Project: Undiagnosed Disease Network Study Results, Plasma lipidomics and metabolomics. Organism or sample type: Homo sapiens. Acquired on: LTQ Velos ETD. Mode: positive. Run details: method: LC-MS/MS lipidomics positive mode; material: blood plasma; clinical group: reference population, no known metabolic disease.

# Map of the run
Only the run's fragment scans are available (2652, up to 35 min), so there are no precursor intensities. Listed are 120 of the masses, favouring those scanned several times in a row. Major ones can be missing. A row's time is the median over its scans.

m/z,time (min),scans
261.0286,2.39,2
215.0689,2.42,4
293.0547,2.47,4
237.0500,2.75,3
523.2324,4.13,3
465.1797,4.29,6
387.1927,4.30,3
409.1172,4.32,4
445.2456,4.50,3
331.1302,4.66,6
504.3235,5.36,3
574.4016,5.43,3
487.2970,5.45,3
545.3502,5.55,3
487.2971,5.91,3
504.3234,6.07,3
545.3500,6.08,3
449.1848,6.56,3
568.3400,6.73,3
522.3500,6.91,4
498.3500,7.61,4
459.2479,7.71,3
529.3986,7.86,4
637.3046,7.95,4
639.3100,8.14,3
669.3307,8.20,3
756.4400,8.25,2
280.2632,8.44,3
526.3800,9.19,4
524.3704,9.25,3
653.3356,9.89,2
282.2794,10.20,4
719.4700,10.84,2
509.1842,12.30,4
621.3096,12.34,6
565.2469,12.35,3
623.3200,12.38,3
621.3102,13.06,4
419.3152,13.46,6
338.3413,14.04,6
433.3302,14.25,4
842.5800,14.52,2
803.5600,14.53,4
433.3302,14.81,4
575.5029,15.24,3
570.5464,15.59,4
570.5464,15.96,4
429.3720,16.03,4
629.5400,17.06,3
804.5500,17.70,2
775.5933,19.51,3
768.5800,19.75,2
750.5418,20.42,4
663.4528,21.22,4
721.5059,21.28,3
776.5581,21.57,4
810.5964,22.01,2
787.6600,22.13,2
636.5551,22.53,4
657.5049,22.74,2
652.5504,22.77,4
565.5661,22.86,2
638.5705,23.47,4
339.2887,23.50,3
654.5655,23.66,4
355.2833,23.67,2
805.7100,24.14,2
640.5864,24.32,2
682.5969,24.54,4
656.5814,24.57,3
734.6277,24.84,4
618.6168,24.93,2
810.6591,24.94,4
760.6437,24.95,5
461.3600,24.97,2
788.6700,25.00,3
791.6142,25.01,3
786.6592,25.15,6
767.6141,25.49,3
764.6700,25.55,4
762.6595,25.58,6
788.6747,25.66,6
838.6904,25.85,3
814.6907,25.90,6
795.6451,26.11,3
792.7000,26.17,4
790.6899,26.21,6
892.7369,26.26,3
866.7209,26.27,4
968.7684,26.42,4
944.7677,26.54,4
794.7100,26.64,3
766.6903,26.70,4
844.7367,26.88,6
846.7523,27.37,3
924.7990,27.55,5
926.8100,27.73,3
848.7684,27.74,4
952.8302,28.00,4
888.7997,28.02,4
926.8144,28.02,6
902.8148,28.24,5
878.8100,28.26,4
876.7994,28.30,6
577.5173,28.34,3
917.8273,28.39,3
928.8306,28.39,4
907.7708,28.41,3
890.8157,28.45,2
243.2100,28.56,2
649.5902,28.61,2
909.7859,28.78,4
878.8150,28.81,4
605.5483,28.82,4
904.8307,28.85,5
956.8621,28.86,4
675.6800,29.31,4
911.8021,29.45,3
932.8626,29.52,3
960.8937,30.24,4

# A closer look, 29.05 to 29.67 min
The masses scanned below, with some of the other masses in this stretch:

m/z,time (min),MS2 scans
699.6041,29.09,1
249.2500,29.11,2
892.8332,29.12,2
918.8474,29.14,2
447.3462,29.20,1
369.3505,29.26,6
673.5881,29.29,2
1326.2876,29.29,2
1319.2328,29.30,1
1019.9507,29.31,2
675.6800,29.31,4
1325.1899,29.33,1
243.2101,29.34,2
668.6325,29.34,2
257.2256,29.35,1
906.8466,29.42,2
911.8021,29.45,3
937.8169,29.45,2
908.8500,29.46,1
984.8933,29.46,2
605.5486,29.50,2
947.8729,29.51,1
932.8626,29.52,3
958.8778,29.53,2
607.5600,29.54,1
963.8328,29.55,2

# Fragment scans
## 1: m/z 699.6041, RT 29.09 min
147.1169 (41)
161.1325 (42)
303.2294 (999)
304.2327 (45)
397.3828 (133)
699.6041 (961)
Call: [M+Na]+ of C47H80O2; probably SE 29:1/18:2, CCCCCC=CCC=CCCCCCCCC(=O)OC1CCC2(C)C(=CCC3C2CCC2(C)C(C(C)CCC(CC)C(C)C)CCC32)C1 or a near isomer. (p = 0.79). Likely class: Steroids and steroid derivatives.
Annotated peaks:
  699.6041: C47H80NaO2+ precursor
  397.3828: C29H49+
  303.2294: C18H32NaO2+
  161.1325: C12H17+
  147.1169: C11H15+

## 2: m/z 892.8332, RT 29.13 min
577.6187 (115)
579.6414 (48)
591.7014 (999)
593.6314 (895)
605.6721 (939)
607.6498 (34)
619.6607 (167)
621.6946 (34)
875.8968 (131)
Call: Best ion formula, uncertain: C56H110NO6+. A better scan would help confirm this.

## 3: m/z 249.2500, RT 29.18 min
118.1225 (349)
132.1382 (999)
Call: No confident formula. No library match.

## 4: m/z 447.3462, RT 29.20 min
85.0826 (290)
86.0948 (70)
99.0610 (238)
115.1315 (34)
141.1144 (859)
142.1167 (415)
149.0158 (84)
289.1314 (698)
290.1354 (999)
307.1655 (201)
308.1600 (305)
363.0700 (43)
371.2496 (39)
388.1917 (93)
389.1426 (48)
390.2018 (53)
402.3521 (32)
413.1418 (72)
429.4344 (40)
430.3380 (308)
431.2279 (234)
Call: The ion is C28H47O4+. A better scan would help confirm this. Much of the strong signal is not assigned to this ion.

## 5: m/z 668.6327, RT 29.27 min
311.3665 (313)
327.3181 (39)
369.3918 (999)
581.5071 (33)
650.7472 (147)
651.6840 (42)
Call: Best ion formula, uncertain: C45H82NO2+. A better scan would help confirm this. Much of the strong signal is not assigned to this ion.

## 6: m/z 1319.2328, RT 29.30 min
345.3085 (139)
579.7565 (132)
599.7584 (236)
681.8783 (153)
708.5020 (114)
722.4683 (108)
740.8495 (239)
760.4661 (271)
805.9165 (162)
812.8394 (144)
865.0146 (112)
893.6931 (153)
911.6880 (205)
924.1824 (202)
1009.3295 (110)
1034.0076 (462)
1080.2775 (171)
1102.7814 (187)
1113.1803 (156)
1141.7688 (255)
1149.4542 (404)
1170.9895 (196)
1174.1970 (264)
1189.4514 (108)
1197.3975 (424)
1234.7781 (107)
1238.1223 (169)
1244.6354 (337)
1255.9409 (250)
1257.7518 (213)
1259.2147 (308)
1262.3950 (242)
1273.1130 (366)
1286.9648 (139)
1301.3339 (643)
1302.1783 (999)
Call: Best ion formula, uncertain: C90H160NO4+. Another ion of the same compound would help confirm this.

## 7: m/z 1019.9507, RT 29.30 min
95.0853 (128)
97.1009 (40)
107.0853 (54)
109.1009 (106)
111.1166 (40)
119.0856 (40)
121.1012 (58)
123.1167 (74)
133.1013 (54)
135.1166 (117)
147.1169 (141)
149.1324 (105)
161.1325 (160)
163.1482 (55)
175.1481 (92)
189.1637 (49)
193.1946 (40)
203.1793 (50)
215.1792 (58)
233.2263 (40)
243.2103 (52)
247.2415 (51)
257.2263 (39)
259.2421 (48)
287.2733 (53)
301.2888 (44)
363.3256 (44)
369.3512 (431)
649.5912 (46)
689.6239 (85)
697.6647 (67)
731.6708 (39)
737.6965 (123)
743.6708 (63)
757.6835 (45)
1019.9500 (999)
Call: Likely formula C72H122O2 ([M+H]+, ion C72H123O2+). A better scan would help confirm this. (p = 0.71).
Annotated peaks:
  1019.9500: C72H123O2+ precursor
  757.6835: C53H89O2+
  743.6708: C52H87O2+
  737.6965: C54H89+
  731.6708: C51H87O2+
  697.6647: C51H85+
  689.6239: C48H81O2+
  649.5912: C45H77O2+
  369.3512: C27H45+
  363.3256: C24H43O2+
  301.2888: C22H37+
  287.2733: C21H35+
  259.2421: C19H31+
  257.2263: C19H29+
  247.2415: C18H31+
  243.2103: C18H27+
  233.2263: C17H29+
  215.1792: C16H23+
  203.1793: C15H23+
  193.1946: C14H25+
  189.1637: C14H21+
  175.1481: C13H19+
  163.1482: C12H19+
  161.1325: C12H17+
  149.1324: C11H17+
  147.1169: C11H15+
  135.1166: C10H15+
  133.1013: C10H13+
  123.1167: C9H15+
  121.1012: C9H13+
  119.0856: C9H11+
  111.1166: C8H15+
  109.1009: C8H13+
  107.0853: C8H11+
  97.1009: C7H13+
  95.0853: C7H11+
Ranked candidates for C72H122O2 [M+H]+:
  CC(C)CCCC(C)C1CCC2C3CC=C4CC(CCCCCCCCC=CCCCCCCCC(=O)OC5CCC6(C)C(=CCC7C6CCC6(C)C(C(C)CCCC(C)C)CCC76)C5)CCC4(C)C3CCC12C, p=0.25
  something else, p=0.75

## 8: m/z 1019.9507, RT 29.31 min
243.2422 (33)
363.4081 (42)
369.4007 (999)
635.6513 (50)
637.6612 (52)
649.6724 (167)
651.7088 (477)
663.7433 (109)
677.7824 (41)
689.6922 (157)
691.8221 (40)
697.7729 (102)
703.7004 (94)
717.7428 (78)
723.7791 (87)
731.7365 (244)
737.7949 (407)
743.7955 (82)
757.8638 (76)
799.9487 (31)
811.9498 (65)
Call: Best ion formula, uncertain: C72H123O2+. A better scan would help confirm this. Much of the strong signal is not assigned to this ion.

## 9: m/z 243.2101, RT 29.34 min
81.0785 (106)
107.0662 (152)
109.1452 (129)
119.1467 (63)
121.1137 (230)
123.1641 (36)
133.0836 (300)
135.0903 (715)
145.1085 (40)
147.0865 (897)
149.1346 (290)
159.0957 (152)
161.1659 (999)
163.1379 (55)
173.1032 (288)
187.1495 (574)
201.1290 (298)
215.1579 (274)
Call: The ion is C18H27+. A better scan would help confirm this. Much of the strong signal is not assigned to this ion.

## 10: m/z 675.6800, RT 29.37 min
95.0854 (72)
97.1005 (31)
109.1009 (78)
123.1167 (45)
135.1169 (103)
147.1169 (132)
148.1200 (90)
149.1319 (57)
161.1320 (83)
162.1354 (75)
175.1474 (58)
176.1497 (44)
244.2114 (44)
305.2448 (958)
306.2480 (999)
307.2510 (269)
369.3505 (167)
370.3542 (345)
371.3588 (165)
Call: Small ions: 161.1320 C12H17+, 149.1319 C11H17+, 147.1169 C11H15+, 135.1169 C10H15+, 109.1009 C8H13+, 95.0854 C7H11+. No confident formula. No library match.

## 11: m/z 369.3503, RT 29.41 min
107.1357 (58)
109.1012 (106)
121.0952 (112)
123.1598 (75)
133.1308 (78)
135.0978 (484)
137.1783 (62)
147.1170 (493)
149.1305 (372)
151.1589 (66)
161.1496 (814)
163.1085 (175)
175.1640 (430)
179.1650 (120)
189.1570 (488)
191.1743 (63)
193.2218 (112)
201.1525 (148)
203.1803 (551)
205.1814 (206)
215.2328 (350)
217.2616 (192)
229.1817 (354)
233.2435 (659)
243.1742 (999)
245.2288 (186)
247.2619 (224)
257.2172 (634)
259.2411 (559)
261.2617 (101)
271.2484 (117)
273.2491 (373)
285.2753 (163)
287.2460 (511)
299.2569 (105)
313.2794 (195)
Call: Best ion formula, uncertain: C27H45+. A better scan would help confirm this. Much of the strong signal is not assigned to this ion.

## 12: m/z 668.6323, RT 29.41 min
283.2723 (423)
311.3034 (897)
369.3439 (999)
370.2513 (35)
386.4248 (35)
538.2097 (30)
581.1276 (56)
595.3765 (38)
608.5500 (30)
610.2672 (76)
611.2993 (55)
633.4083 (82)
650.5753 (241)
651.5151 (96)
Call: The ion is C45H82NO2+. Much of the strong signal is not assigned to this ion.

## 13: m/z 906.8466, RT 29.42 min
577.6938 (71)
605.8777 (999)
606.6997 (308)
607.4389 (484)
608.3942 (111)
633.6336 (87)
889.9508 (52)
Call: Best ion formula, uncertain: C57H112NO6+. Much of the strong signal is not assigned to this ion.

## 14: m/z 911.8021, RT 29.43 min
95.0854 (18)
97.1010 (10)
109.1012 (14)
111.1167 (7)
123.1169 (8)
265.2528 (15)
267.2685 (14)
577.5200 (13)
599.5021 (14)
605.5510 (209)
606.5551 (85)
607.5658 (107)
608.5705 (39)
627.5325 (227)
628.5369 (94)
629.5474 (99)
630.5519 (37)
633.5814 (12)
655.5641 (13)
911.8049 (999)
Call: Likely formula C57H108O6 ([M+Na]+, ion C57H108NaO6+). (p = 0.87). Likely class: Glycerolipids.
Annotated peaks:
  911.8049: C57H108NaO6+ precursor
  655.5641: C41H76NaO4+
  627.5325: C39H72NaO4+
  605.5510: C39H73O4+
  599.5021: C37H68NaO4+
  577.5200: C37H69O4+
  267.2685: C18H35O+
  265.2528: C18H33O+
  109.1012: C8H13+
  97.1010: C7H13+
  95.0854: C7H11+

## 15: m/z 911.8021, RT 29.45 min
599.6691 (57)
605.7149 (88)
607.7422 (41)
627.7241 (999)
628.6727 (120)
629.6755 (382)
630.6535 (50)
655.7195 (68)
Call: The ion is C57H108NaO6+. A better scan would help confirm this.

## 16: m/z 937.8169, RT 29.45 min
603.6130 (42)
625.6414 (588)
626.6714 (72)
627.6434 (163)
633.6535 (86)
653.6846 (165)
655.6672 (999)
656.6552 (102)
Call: The ion is C59H110NaO6+. A better scan would help confirm this.

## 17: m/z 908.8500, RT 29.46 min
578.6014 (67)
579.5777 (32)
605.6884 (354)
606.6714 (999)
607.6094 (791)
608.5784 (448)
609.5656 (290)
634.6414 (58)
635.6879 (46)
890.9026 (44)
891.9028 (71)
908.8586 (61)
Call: Best ion formula, uncertain: C57H112NO6+. The selected precursor is its M+2 isotope peak.

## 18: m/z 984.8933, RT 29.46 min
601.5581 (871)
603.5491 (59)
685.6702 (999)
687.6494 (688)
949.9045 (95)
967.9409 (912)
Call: Likely formula C63H114O6 ([M+NH4]+, ion C63H118NO6+).

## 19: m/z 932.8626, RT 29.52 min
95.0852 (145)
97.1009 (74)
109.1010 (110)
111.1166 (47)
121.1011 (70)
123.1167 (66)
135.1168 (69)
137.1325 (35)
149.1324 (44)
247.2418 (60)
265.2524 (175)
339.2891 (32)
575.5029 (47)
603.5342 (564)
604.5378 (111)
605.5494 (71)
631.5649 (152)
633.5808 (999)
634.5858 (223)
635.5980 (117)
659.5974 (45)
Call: Level 3: TG 56:2 | C59H110O6 | [M+NH4]+.
Annotated peaks:
  659.5974: C43H79O4+
  635.5980: C41H79O4+
  633.5808: C41H77O4+
  631.5649: C41H75O4+
  605.5494: C39H73O4+
  603.5342: C39H71O4+
  575.5029: C37H67O4+
  265.2524: C18H33O+
  247.2418: C18H31+
  149.1324: C11H17+
  135.1168: C10H15+
  123.1167: C9H15+
  121.1011: C9H13+
  111.1166: C8H15+
  109.1010: C8H13+
  97.1009: C7H13+
  95.0852: C7H11+

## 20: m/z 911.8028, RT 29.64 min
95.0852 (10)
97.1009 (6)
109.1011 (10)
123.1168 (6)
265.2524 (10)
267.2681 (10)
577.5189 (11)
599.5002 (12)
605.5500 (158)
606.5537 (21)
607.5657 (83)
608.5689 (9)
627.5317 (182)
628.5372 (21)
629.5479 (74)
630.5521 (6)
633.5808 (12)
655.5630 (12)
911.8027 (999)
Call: Likely formula C57H108O6 ([M+Na]+, ion C57H108NaO6+). (p = 0.87).
Annotated peaks:
  911.8027: C57H108NaO6+ precursor
  655.5630: C41H76NaO4+
  627.5317: C39H72NaO4+
  599.5002: C37H68NaO4+
  267.2681: C18H35O+
  265.2524: C18H33O+
  109.1011: C8H13+
  95.0852: C7H11+

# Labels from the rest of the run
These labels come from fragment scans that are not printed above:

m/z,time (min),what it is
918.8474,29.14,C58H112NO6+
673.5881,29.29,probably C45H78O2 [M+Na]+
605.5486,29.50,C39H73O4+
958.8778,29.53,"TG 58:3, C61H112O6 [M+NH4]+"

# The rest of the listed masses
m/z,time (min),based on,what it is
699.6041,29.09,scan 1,"likely SE 29:1/18:2 or an isomer, C47H80O2 [M+Na]+"
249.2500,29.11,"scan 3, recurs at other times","unknown (perhaps background, or a peak's tail)"
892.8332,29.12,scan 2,tentatively C56H110NO6+
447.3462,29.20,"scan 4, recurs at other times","probably C28H47O4+ (the spectrum may be mixed) (perhaps background, or a peak's tail)"
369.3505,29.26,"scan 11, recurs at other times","tentatively C27H45+ (the spectrum may be mixed) (perhaps background, or a peak's tail)"
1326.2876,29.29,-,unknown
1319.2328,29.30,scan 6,tentatively C90H160NO4+
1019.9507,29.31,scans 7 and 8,probably C72H122O2 [M+H]+
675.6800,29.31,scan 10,unknown
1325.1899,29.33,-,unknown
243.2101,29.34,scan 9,probably C18H27+ (the spectrum may be mixed)
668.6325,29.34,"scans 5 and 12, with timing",probably [M+NH4]+ of the molecule that gives 673.5881 (C45H78O2)
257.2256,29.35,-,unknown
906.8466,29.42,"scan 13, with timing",probably [M+NH4]+ of the molecule that gives 911.8021 (C57H108O6)
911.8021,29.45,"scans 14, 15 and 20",probably C57H108O6 [M+Na]+
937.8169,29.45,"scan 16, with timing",probably [M+Na]+ of the molecule that gives 932.8626 (TG 56:2)
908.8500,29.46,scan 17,perhaps an isotope peak of C57H112NO6+
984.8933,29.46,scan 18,probably C63H114O6 [M+NH4]+
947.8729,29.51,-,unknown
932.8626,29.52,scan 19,"TG 56:2, C59H110O6 [M+NH4]+"
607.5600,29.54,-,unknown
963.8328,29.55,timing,probably [M+Na]+ of the molecule that gives 958.8778 (TG 58:3)

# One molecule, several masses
- At 29.29 min, 2 masses probably come from one molecule, C45H78O2: 673.5881 [M+Na]+ and 668.6325 [M+NH4]+.
- At 29.45 min, 2 masses probably come from one molecule, C57H108O6: 911.8021 [M+Na]+ and 906.8466 [M+NH4]+.
- At 29.52 min, 2 masses probably come from one molecule, TG 56:2 (C59H110O6): 932.8626 [M+NH4]+ and 937.8169 [M+Na]+.
- At 29.53 min, 2 masses probably come from one molecule, TG 58:3 (C61H112O6): 958.8778 [M+NH4]+ and 963.8328 [M+Na]+.